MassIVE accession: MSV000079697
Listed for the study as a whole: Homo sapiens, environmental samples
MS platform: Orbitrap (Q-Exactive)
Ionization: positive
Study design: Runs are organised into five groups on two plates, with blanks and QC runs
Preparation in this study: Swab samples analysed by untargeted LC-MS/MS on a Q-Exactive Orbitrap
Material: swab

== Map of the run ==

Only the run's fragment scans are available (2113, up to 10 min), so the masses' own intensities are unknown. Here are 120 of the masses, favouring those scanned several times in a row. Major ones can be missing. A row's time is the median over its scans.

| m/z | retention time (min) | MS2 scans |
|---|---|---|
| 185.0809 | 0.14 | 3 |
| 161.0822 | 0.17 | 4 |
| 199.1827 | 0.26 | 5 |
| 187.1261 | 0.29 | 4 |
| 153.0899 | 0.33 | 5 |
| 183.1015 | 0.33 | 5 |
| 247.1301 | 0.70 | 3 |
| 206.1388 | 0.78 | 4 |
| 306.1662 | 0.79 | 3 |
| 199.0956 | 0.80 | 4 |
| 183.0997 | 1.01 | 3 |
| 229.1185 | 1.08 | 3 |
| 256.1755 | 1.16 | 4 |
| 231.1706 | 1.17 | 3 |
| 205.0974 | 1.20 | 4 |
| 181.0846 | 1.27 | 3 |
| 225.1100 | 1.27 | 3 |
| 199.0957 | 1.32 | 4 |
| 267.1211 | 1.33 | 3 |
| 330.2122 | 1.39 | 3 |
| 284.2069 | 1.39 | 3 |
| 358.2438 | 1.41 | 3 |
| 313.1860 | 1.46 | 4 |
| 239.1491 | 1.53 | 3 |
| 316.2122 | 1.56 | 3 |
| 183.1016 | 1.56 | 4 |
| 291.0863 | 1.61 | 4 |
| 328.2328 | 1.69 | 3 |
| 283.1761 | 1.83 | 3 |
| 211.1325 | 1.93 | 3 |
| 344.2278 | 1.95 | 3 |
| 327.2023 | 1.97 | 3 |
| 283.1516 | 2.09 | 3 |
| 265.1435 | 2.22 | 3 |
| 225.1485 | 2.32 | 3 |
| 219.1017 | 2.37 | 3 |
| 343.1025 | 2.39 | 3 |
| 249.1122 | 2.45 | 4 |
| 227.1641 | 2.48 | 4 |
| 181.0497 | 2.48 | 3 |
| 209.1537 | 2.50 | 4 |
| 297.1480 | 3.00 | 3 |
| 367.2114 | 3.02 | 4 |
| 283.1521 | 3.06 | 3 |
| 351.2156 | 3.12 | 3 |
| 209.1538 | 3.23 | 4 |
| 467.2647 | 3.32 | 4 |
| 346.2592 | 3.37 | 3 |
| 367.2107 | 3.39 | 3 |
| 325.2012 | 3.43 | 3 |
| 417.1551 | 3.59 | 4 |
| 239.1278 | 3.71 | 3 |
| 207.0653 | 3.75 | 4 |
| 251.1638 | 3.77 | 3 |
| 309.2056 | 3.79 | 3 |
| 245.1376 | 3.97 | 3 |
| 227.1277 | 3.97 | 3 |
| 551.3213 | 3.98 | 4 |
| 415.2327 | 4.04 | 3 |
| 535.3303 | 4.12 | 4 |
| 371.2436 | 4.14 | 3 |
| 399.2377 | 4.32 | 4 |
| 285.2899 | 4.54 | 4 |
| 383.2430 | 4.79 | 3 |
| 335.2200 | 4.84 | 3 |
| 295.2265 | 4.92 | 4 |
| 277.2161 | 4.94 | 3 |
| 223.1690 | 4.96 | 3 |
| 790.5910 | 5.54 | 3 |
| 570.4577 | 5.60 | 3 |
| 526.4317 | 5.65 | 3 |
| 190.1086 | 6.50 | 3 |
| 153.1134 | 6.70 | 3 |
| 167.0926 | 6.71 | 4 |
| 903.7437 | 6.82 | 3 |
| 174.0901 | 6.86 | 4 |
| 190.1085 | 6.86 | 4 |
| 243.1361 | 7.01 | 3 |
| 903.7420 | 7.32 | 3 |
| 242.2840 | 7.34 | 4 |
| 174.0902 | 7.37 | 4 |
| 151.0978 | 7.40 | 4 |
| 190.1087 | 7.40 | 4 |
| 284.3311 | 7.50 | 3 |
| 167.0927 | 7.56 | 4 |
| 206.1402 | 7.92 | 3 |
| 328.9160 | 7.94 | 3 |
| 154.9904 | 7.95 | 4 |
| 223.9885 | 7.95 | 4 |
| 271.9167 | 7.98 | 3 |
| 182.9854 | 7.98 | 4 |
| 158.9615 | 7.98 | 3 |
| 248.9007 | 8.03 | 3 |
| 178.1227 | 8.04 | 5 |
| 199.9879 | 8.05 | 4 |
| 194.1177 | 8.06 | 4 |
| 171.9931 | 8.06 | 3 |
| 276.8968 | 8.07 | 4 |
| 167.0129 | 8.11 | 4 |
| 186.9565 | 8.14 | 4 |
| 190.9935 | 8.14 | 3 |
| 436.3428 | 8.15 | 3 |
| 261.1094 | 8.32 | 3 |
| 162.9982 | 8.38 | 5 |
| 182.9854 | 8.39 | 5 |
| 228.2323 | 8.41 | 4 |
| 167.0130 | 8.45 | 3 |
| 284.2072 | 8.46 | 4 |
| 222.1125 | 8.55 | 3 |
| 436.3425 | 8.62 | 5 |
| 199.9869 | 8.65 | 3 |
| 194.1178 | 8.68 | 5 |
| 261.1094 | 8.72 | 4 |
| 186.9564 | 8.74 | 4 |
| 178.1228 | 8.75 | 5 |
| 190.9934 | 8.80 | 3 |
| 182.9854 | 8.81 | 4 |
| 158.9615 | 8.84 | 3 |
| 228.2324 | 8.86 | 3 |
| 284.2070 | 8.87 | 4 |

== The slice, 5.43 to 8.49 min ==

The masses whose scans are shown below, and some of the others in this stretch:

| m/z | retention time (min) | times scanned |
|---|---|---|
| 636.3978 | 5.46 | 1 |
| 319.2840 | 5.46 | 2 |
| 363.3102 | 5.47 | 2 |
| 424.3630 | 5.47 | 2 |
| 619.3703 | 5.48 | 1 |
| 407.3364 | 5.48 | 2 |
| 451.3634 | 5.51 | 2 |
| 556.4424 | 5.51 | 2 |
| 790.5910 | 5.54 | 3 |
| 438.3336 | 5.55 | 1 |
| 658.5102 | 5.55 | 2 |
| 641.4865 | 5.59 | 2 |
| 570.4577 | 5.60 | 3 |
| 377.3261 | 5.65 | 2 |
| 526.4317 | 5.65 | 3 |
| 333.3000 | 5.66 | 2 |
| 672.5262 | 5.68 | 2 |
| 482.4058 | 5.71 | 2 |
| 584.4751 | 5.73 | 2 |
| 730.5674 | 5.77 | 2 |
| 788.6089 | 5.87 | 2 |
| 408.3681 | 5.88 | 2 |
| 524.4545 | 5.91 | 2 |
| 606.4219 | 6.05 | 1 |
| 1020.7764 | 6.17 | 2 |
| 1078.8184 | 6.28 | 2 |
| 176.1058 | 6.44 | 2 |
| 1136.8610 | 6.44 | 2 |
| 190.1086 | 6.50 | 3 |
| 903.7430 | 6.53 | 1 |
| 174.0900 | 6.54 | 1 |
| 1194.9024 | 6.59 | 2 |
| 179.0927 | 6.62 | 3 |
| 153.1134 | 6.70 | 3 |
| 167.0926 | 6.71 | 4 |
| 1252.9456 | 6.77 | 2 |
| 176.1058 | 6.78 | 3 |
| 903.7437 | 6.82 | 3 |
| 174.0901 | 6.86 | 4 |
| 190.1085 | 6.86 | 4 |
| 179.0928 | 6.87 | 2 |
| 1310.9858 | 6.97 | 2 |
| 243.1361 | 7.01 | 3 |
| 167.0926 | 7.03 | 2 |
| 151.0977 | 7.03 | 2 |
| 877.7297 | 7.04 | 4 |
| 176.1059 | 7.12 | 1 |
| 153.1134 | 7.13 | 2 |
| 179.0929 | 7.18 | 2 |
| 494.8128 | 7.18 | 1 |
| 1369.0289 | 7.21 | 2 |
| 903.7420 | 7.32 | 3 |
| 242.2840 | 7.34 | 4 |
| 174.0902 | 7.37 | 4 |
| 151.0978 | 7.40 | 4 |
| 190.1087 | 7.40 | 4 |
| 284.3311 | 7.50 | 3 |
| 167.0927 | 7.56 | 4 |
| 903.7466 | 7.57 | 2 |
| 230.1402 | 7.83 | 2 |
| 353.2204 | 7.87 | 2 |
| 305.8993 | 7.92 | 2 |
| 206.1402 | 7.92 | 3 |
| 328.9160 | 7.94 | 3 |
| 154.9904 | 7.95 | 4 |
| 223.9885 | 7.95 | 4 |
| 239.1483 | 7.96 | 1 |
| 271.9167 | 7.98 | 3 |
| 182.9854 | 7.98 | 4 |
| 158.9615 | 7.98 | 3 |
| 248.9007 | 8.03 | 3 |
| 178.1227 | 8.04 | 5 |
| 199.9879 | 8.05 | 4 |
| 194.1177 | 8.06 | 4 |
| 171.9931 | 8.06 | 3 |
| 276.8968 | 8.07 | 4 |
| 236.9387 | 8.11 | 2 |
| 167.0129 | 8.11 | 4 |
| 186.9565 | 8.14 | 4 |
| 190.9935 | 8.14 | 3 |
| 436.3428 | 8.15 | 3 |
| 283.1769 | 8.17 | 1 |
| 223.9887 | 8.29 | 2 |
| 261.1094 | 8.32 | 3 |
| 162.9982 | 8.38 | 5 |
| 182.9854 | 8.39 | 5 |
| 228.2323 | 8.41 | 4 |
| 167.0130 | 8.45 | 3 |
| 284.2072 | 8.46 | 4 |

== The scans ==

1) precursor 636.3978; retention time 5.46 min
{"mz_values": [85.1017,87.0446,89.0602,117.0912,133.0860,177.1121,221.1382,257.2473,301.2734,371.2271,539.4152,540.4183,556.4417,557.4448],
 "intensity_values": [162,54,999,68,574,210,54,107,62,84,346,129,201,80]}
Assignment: [M+NH4]+ of C28H58O12S; probably CCCCCCCCCCCCOCCOCCOCCOCCOCCOCCOCCOCCOS(=O)(=O)O or a near isomer. (p = 0.71). Likely class: Organic sulfuric acids and derivatives.
Fragment ions:
  m/z 539.4152 C28H59O9+ (H3NO3S lost)
  m/z 371.2271 C16H35O9+
  m/z 301.2734 C18H37O3+
  m/z 257.2473 C16H33O2+
  m/z 221.1382 C10H21O5+
  m/z 177.1121 C8H17O4+
  m/z 133.0860 C6H13O3+
  m/z 117.0912 C6H13O2+
  m/z 89.0602 C4H9O2+
  m/z 87.0446 C4H7O2+
  m/z 85.1017 C6H13+

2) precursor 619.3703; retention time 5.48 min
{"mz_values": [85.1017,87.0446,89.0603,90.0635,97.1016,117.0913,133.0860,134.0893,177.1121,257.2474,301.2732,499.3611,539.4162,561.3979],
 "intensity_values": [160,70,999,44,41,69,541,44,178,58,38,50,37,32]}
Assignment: Elutes with scan 1, and the two masses fit one molecule, C28H58O12S, as [M+NH4]+ there and [M+H]+ here. Tentatively CCCCCCCCCCCCOCCOCCOCCOCCOCCOCCOCCOCCOS(=O)(=O)O or a related isomer (C28H58O12S, [M+H]+). (p = 0.60). Likely class: Organic sulfuric acids and derivatives.
Fragment ions:
  m/z 257.2474 C16H33O2+
  m/z 177.1121 C8H17O4+
  m/z 133.0860 C6H13O3+
  m/z 117.0913 C6H13O2+
  m/z 97.1016 C7H13+
  m/z 89.0603 C4H9O2+
  m/z 87.0446 C4H7O2+
  m/z 85.1017 C6H13+

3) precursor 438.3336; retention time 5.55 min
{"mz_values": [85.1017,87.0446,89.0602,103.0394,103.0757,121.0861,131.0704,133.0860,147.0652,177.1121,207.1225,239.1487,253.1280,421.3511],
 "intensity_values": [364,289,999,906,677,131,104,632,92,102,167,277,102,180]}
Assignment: Candidate ion formulas, none certain: C22H49NO5P+ 0.08. Low-mass fragments fit 133.0860 C6H13O3+, 131.0704 C6H11O3+, 121.0861 C5H13O3+, 103.0757 C5H11O2+, 103.0394 C4H7O3+, 89.0602 C4H9O2+, 87.0446 C4H7O2+, 85.1017 C6H13+.

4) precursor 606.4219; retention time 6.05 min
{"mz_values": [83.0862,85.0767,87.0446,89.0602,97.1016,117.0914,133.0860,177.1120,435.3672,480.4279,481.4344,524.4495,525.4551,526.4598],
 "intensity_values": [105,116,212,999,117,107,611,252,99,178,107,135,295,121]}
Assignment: Low-mass fragments fit 133.0860 C6H13O3+, 117.0914 C6H13O2+, 97.1016 C7H13+, 89.0602 C4H9O2+, 87.0446 C4H7O2+, 85.0767 C4H9N2+, 83.0862 C6H11+.

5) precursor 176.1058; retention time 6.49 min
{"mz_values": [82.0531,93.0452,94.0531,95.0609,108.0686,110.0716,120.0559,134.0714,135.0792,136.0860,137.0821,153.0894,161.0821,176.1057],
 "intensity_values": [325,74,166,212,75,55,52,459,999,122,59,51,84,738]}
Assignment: Low-mass fragments fit 134.0714 C7H8N3+, 120.0559 C6H6N3+.

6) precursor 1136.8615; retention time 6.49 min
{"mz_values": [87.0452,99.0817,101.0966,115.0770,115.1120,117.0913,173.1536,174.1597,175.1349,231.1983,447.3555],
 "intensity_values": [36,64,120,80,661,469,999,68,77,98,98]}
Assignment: Low-mass fragments fit 117.0913 C6H13O2+, 115.1120 C7H15O+, 101.0966 C6H13O+.

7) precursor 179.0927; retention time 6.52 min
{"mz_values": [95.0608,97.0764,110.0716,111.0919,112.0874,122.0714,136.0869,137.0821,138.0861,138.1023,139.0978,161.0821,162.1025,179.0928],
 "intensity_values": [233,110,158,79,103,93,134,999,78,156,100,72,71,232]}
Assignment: Ion C8H11N4O+, likely [M+H]+ of C8H10N4O; structure open. (p = 0.84).
Fragment ions:
  m/z 179.0928 C8H11N4O+ precursor
  m/z 161.0821 C8H9N4+ (H2O lost)
  m/z 137.0821 C6H9N4+ (C2H2O lost)
  m/z 136.0869 C7H10N3+ (HNCO lost)
  m/z 122.0714 C6H8N3+ (C2H3NO lost)
  m/z 112.0874 C5H10N3+ (C3HNO lost)
  m/z 111.0919 C6H11N2+ (C2N2O lost)
  m/z 110.0716 C5H8N3+ (C3H3NO lost)
  m/z 97.0764 C5H9N2+ (C3H2N2O lost)
  m/z 95.0608 C5H7N2+ (C3H4N2O lost)

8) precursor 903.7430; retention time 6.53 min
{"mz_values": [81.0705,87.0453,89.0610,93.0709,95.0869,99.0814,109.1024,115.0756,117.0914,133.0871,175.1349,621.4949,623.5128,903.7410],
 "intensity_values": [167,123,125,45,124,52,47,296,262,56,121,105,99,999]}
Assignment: Tentative composition C57H100NaO6+. This scan alone may not settle the call.

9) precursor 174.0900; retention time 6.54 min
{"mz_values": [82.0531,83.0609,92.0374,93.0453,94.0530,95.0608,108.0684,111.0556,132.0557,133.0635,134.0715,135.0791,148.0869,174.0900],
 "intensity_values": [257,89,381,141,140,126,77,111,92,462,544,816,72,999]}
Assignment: Low-mass fragments fit 134.0715 C7H8N3+, 132.0557 C7H6N3+.

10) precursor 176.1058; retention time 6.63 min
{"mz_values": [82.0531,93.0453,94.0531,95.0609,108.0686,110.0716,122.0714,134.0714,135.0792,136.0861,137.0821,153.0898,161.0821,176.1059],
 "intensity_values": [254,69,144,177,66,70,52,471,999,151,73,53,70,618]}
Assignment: Low-mass fragments fit 134.0714 C7H8N3+, 122.0714 C6H8N3+.

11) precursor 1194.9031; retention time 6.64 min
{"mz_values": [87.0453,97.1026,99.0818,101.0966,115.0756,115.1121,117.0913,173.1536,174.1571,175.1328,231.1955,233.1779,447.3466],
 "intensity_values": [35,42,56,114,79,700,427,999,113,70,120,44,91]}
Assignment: Low-mass fragments fit 117.0913 C6H13O2+, 115.1121 C7H15O+, 115.0756 C6H11O2+, 101.0966 C6H13O+.

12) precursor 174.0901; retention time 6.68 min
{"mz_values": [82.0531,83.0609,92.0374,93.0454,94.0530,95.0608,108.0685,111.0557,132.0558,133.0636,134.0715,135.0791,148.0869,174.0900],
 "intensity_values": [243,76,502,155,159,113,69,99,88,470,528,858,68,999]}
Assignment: Low-mass fragments fit 134.0715 C7H8N3+, 132.0558 C7H6N3+.

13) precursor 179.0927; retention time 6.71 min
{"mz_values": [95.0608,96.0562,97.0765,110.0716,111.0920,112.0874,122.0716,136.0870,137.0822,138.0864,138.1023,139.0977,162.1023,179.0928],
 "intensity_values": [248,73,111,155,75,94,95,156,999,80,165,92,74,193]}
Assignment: Ion C8H11N4O+, likely [M+H]+ of C8H10N4O; structure open. (p = 0.83).
Fragment ions:
  m/z 179.0928 C8H11N4O+ precursor
  m/z 137.0822 C6H9N4+ (C2H2O lost)
  m/z 136.0870 C7H10N3+ (HNCO lost)
  m/z 122.0716 C6H8N3+ (C2H3NO lost)
  m/z 112.0874 C5H10N3+ (C3HNO lost)
  m/z 111.0920 C6H11N2+ (C2N2O lost)
  m/z 110.0716 C5H8N3+ (C3H3NO lost)
  m/z 97.0765 C5H9N2+ (C3H2N2O lost)
  m/z 96.0562 C4H6N3+ (C4H5NO lost)
  m/z 95.0608 C5H7N2+ (C3H4N2O lost)

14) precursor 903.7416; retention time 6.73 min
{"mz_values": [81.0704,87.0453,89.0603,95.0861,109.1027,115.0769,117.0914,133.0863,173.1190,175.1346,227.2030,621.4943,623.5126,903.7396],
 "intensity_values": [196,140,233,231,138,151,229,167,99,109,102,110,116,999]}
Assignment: Tentative composition C57H100NaO6+. This scan alone may not settle the call.

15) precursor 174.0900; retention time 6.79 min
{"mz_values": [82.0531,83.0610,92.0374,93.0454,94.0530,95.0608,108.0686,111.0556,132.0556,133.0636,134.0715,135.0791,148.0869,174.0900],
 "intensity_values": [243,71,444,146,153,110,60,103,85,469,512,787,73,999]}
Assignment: Low-mass fragments fit 134.0715 C7H8N3+, 132.0556 C7H6N3+, 95.0608 C5H7N2+.

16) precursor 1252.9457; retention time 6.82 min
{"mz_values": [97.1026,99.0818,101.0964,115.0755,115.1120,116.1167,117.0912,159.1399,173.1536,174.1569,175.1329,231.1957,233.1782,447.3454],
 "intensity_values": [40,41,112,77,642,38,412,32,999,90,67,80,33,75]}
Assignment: Low-mass fragments fit 117.0912 C6H13O2+, 115.1120 C7H15O+, 115.0755 C6H11O2+, 101.0964 C6H13O+.

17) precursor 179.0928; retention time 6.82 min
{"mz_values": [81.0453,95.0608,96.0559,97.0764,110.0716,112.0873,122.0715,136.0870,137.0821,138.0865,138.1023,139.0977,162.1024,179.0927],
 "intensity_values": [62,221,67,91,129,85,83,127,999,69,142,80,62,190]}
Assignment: Ion C8H11N4O+, likely [M+H]+ of C8H10N4O; structure open. (p = 0.84).
Fragment ions:
  m/z 179.0927 C8H11N4O+ precursor
  m/z 137.0821 C6H9N4+ (C2H2O lost)
  m/z 136.0870 C7H10N3+ (HNCO lost)
  m/z 122.0715 C6H8N3+ (C2H3NO lost)
  m/z 112.0873 C5H10N3+ (C3HNO lost)
  m/z 110.0716 C5H8N3+ (C3H3NO lost)
  m/z 97.0764 C5H9N2+ (C3H2N2O lost)
  m/z 96.0559 C4H6N3+ (C4H5NO lost)
  m/z 95.0608 C5H7N2+ (C3H4N2O lost)
  m/z 81.0453 C4H5N2+ (C4H6N2O lost)

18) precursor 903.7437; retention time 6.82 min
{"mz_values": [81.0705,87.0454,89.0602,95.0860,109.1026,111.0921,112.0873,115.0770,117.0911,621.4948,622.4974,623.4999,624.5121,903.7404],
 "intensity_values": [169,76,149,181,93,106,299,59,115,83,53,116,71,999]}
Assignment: The ion is C57H100NaO6+. (p = 0.93). Likely class: Glycerolipids. This scan alone may not settle the call.
Fragment ions:
  m/z 903.7404 C57H100NaO6+ precursor
  m/z 623.4999 C39H68NaO4+
  m/z 622.4974 C41H66O4+•
  m/z 117.0911 C6H13O2+
  m/z 95.0860 C7H11+
  m/z 81.0705 C6H9+

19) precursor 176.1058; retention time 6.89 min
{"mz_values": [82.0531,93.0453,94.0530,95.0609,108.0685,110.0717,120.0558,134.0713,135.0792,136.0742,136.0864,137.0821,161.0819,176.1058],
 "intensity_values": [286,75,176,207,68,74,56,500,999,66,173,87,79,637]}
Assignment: Low-mass fragments fit 136.0864 C7H10N3+, 134.0713 C7H8N3+, 120.0558 C6H6N3+.

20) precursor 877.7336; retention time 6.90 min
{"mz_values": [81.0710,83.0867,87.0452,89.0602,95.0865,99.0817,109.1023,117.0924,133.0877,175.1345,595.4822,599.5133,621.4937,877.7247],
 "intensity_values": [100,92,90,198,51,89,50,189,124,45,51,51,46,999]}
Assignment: Low-mass fragments fit 89.0602 C4H9O2+.

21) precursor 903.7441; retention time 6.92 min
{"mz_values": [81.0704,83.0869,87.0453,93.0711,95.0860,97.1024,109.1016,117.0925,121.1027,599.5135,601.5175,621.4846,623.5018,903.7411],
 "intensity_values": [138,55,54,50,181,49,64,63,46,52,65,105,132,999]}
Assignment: Tentative composition C59H99O6+. This scan alone may not settle the call.

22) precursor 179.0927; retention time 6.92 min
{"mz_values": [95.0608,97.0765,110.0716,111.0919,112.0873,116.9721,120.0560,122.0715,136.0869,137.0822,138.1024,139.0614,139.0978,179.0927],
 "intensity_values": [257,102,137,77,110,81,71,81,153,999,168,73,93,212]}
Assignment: Ion C8H11N4O+, likely [M+H]+ of C8H10N4O; structure open. (p = 0.84).
Fragment ions:
  m/z 179.0927 C8H11N4O+ precursor
  m/z 139.0614 C5H7N4O+ (C3H4 lost)
  m/z 137.0822 C6H9N4+ (C2H2O lost)
  m/z 136.0869 C7H10N3+ (HNCO lost)
  m/z 122.0715 C6H8N3+ (C2H3NO lost)
  m/z 120.0560 C6H6N3+ (C2H5NO lost)
  m/z 112.0873 C5H10N3+ (C3HNO lost)
  m/z 111.0919 C6H11N2+ (C2N2O lost)
  m/z 110.0716 C5H8N3+ (C3H3NO lost)
  m/z 97.0765 C5H9N2+ (C3H2N2O lost)
  m/z 95.0608 C5H7N2+ (C3H4N2O lost)

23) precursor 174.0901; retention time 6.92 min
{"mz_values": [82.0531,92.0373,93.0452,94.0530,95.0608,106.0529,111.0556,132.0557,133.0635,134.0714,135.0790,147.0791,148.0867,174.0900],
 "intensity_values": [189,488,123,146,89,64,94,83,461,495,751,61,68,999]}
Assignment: Low-mass fragments fit 134.0714 C7H8N3+, 132.0557 C7H6N3+.

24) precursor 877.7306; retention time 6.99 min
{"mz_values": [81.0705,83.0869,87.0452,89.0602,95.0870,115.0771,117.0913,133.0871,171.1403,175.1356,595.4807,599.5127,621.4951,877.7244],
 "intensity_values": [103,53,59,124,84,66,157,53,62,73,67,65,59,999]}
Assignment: The ion is C55H98NaO6+. This scan alone may not settle the call.

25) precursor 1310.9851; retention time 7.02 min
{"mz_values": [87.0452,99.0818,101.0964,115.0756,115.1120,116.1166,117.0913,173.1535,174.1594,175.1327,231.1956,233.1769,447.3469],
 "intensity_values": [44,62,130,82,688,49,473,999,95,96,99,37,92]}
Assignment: Low-mass fragments fit 117.0913 C6H13O2+, 115.1120 C7H15O+, 115.0756 C6H11O2+, 101.0964 C6H13O+.

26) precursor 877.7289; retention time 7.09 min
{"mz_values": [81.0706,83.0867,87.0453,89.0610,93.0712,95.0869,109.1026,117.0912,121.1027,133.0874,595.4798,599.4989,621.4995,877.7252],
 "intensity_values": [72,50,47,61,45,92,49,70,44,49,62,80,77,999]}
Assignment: The ion is C55H98NaO6+. This scan alone may not settle the call.

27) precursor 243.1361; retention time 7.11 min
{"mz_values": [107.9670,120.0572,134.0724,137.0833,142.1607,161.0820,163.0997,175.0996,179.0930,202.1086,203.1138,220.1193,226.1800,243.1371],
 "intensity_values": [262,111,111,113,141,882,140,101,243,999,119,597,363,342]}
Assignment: The ion is C12H15N6+. Another ion of the same compound would help confirm this.

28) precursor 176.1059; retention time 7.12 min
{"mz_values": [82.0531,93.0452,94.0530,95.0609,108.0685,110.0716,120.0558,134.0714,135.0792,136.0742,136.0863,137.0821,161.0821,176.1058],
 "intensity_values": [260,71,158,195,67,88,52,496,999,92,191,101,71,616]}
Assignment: Low-mass fragments fit 136.0863 C7H10N3+, 134.0714 C7H8N3+, 120.0558 C6H6N3+.

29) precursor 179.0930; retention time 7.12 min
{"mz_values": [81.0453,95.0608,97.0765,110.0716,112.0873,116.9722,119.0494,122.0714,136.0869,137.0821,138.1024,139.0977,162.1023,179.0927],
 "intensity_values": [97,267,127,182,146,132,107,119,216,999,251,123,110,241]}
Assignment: Ion C8H11N4O+, likely [M+H]+ of C8H10N4O; structure open. (p = 0.83).
Fragment ions:
  m/z 179.0927 C8H11N4O+ precursor
  m/z 137.0821 C6H9N4+ (C2H2O lost)
  m/z 136.0869 C7H10N3+ (HNCO lost)
  m/z 122.0714 C6H8N3+ (C2H3NO lost)
  m/z 112.0873 C5H10N3+ (C3HNO lost)
  m/z 110.0716 C5H8N3+ (C3H3NO lost)
  m/z 97.0765 C5H9N2+ (C3H2N2O lost)
  m/z 95.0608 C5H7N2+ (C3H4N2O lost)
  m/z 81.0453 C4H5N2+ (C4H6N2O lost)

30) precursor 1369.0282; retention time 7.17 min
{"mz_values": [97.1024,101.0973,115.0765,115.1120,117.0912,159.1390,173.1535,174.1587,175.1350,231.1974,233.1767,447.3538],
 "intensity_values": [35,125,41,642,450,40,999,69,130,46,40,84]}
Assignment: Low-mass fragments fit 117.0912 C6H13O2+, 115.1120 C7H15O+.

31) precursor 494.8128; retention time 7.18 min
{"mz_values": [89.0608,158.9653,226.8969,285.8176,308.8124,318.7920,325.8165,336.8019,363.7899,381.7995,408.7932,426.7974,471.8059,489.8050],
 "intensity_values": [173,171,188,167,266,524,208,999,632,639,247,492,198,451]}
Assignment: Likely inorganic or metal-containing ion. (p = 0.80)

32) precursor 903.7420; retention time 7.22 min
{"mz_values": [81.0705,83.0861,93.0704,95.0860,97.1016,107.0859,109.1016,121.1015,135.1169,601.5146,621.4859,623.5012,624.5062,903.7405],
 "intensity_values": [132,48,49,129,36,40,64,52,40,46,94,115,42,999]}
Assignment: Ion C57H100NaO6+, likely [M+Na]+ of C57H100O6; structure open. (p = 0.91). Likely class: Glycerolipids. This scan alone may not settle the call.
Fragment ions:
  m/z 903.7405 C57H100NaO6+ precursor
  m/z 601.5146 C37H70NaO4+
  m/z 135.1169 C10H15+
  m/z 121.1015 C9H13+
  m/z 109.1016 C8H13+
  m/z 107.0859 C8H11+
  m/z 97.1016 C7H13+
  m/z 95.0860 C7H11+
  m/z 93.0704 C7H9+
  m/z 83.0861 C6H11+
  m/z 81.0705 C6H9+

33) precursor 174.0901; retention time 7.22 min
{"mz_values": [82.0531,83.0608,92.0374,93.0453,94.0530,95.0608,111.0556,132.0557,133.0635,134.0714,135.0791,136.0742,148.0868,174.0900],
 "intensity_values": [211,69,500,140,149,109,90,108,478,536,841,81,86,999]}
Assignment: Low-mass fragments fit 134.0714 C7H8N3+, 132.0557 C7H6N3+.

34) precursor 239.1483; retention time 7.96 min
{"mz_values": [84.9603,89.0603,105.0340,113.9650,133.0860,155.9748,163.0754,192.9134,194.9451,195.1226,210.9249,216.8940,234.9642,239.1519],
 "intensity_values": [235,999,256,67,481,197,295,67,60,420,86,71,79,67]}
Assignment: Tentative composition C10H23O6+. (p = 0.57).
Ranked candidates for C10H22O6 [M+H]+:
  pentaethylene glycol, OCCOCCOCCOCCOCCO (43%)
  not listed (57%)
Fragment ions:
  m/z 239.1519 C10H23O6+ precursor
  m/z 195.1226 C8H19O5+ (C2H4O lost)
  m/z 133.0860 C6H13O3+
  m/z 105.0340 C7H5O+
  m/z 89.0603 C4H9O2+

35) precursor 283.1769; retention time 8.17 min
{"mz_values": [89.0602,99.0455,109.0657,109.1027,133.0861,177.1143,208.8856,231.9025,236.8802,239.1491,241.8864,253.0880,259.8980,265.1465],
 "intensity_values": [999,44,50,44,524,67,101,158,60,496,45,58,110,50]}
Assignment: Tentative composition C13H23N4O3+. The call may need more than this one scan. (p = 0.57).
Fragment ions:
  m/z 109.0657 C7H9O+

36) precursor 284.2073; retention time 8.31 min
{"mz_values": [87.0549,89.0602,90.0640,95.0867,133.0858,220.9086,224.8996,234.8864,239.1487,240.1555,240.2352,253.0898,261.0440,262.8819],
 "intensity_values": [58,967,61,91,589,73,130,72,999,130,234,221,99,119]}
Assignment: Ion C12H30NO6+, likely [M+NH4]+ of C12H26O6; structure open. (p = 0.86). Likely class: Organooxygen compounds. This scan alone may not settle the call.
Ranked candidates for C12H26O6 [M+NH4]+:
  3,6,9,12,15-Pentaoxaheptadecan-1-ol, CCOCCOCCOCCOCCOCCO (49%)
  not listed (51%)
Fragment ions:
  m/z 239.1487 C10H23O6+ (C2H7N lost)
  m/z 133.0858 C6H13O3+
  m/z 89.0602 C4H9O2+

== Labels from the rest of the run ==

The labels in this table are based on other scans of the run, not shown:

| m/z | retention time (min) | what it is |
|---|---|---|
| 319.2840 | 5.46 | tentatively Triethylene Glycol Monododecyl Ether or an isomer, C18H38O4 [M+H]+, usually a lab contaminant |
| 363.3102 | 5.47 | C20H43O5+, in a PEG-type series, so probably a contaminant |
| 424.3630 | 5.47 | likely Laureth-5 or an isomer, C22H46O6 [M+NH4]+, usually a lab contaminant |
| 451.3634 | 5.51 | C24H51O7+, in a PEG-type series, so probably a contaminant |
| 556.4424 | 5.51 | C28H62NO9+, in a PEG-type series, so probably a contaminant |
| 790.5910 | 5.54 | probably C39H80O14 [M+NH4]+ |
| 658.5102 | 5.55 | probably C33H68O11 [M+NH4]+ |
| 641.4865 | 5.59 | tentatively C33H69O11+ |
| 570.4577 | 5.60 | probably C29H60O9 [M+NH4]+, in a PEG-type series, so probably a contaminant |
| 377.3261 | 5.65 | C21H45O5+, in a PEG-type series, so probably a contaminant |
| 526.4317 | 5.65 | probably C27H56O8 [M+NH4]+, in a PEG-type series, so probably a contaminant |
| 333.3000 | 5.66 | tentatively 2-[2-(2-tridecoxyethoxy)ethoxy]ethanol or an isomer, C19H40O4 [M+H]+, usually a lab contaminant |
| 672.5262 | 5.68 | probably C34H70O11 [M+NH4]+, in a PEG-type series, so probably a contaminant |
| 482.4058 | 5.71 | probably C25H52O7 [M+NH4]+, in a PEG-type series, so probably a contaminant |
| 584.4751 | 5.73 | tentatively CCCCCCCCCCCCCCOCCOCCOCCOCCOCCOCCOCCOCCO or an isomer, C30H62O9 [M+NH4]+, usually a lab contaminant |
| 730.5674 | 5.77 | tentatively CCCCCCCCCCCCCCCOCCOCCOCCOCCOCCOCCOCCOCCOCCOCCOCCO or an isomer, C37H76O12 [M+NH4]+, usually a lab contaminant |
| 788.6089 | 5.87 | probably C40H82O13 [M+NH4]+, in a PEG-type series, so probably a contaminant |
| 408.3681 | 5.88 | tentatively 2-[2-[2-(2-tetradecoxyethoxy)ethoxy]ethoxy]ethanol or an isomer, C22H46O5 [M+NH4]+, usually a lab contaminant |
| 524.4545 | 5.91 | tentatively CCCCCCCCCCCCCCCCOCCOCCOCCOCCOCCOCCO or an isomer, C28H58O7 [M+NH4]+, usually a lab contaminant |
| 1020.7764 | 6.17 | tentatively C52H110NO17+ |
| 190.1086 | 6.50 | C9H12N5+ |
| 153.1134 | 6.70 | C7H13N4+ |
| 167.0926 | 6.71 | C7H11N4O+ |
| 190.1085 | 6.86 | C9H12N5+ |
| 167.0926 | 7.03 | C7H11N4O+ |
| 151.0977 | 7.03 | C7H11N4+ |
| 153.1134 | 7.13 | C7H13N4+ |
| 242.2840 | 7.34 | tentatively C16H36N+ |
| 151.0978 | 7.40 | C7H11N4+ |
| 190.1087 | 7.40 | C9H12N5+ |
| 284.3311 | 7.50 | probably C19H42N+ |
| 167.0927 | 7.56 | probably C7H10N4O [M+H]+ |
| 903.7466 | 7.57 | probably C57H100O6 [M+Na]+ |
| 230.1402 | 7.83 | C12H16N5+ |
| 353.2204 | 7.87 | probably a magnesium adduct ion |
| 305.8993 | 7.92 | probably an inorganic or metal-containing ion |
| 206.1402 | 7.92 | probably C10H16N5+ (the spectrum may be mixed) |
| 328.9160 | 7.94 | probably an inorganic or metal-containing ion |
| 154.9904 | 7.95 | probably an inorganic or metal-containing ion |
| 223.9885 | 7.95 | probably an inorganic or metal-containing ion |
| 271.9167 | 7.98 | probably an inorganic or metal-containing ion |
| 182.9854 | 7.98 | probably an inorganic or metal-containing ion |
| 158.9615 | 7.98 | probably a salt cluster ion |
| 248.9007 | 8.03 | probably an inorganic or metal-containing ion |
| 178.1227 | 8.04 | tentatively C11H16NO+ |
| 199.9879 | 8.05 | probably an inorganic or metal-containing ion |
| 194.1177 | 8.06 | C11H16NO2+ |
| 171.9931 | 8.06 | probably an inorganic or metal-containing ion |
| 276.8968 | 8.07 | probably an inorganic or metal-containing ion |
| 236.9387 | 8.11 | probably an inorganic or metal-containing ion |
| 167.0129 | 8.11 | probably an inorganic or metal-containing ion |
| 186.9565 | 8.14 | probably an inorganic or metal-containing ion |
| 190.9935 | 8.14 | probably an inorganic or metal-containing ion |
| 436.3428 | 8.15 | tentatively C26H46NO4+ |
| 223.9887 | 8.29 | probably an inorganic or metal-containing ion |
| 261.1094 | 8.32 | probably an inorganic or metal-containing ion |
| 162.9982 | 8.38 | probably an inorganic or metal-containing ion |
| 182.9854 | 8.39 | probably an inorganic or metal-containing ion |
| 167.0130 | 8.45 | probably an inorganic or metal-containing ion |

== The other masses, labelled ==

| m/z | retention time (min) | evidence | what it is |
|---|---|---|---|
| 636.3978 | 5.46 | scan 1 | likely CCCCCCCCCCCCOCCOCCOCCOCCOCCOCCOCCOCCOS(=O)(=O)O or an isomer, C28H58O12S [M+NH4]+, usually a lab contaminant |
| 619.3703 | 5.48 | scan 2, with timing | probably [M+H]+ of the molecule that gives 636.3978 (C28H58O12S), usually a lab contaminant |
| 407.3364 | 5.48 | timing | probably [M+H]+ of the molecule that gives 424.3630 (likely Laureth-5 or an isomer), usually a lab contaminant |
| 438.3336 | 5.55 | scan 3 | unlabelled |
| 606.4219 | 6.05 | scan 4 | unlabelled |
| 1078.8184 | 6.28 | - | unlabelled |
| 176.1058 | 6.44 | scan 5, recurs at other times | unlabelled (perhaps background, or a peak's tail) |
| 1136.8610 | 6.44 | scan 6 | unlabelled |
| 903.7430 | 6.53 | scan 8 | tentatively C57H100NaO6+ |
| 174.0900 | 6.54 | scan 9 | unlabelled |
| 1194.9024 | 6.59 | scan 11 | unlabelled |
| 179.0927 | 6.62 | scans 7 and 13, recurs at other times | probably C8H10N4O [M+H]+ (perhaps background, or a peak's tail) |
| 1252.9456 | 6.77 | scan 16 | unlabelled |
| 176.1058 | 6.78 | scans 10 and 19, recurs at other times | unlabelled (perhaps background, or a peak's tail) |
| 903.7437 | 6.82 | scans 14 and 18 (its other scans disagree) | tentatively C57H100NaO6+ |
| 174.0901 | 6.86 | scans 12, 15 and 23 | unlabelled |
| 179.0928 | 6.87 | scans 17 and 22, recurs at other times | probably C8H10N4O [M+H]+ (perhaps background, or a peak's tail) |
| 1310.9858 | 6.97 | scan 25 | unlabelled |
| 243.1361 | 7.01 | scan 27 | probably C12H15N6+ |
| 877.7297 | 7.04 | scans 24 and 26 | probably C55H98NaO6+ |
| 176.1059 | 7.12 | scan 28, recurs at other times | unlabelled (perhaps background, or a peak's tail) |
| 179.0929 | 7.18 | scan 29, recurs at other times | probably C8H10N4O [M+H]+ (perhaps background, or a peak's tail) |
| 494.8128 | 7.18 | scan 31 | probably an inorganic or metal-containing ion |
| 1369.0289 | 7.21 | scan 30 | unlabelled |
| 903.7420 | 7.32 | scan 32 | probably C57H100O6 [M+Na]+ |
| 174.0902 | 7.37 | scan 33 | unlabelled |
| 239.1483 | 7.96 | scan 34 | tentatively C10H23O6+ |
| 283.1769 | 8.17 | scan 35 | tentatively C13H23N4O3+ |
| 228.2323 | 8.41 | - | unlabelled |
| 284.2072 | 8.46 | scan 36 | probably C12H26O6 [M+NH4]+ |

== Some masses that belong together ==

- At 5.46 min, 2 masses probably come from one molecule, likely CCCCCCCCCCCCOCCOCCOCCOCCOCCOCCOCCOCCOS(=O)(=O)O or an isomer (C28H58O12S), usually a lab contaminant: 636.3978 [M+NH4]+ and 619.3703 [M+H]+.
- At 5.47 min, 2 masses probably come from one molecule, likely Laureth-5 or an isomer (C22H46O6), usually a lab contaminant: 424.3630 [M+NH4]+ and 407.3364 [M+H]+.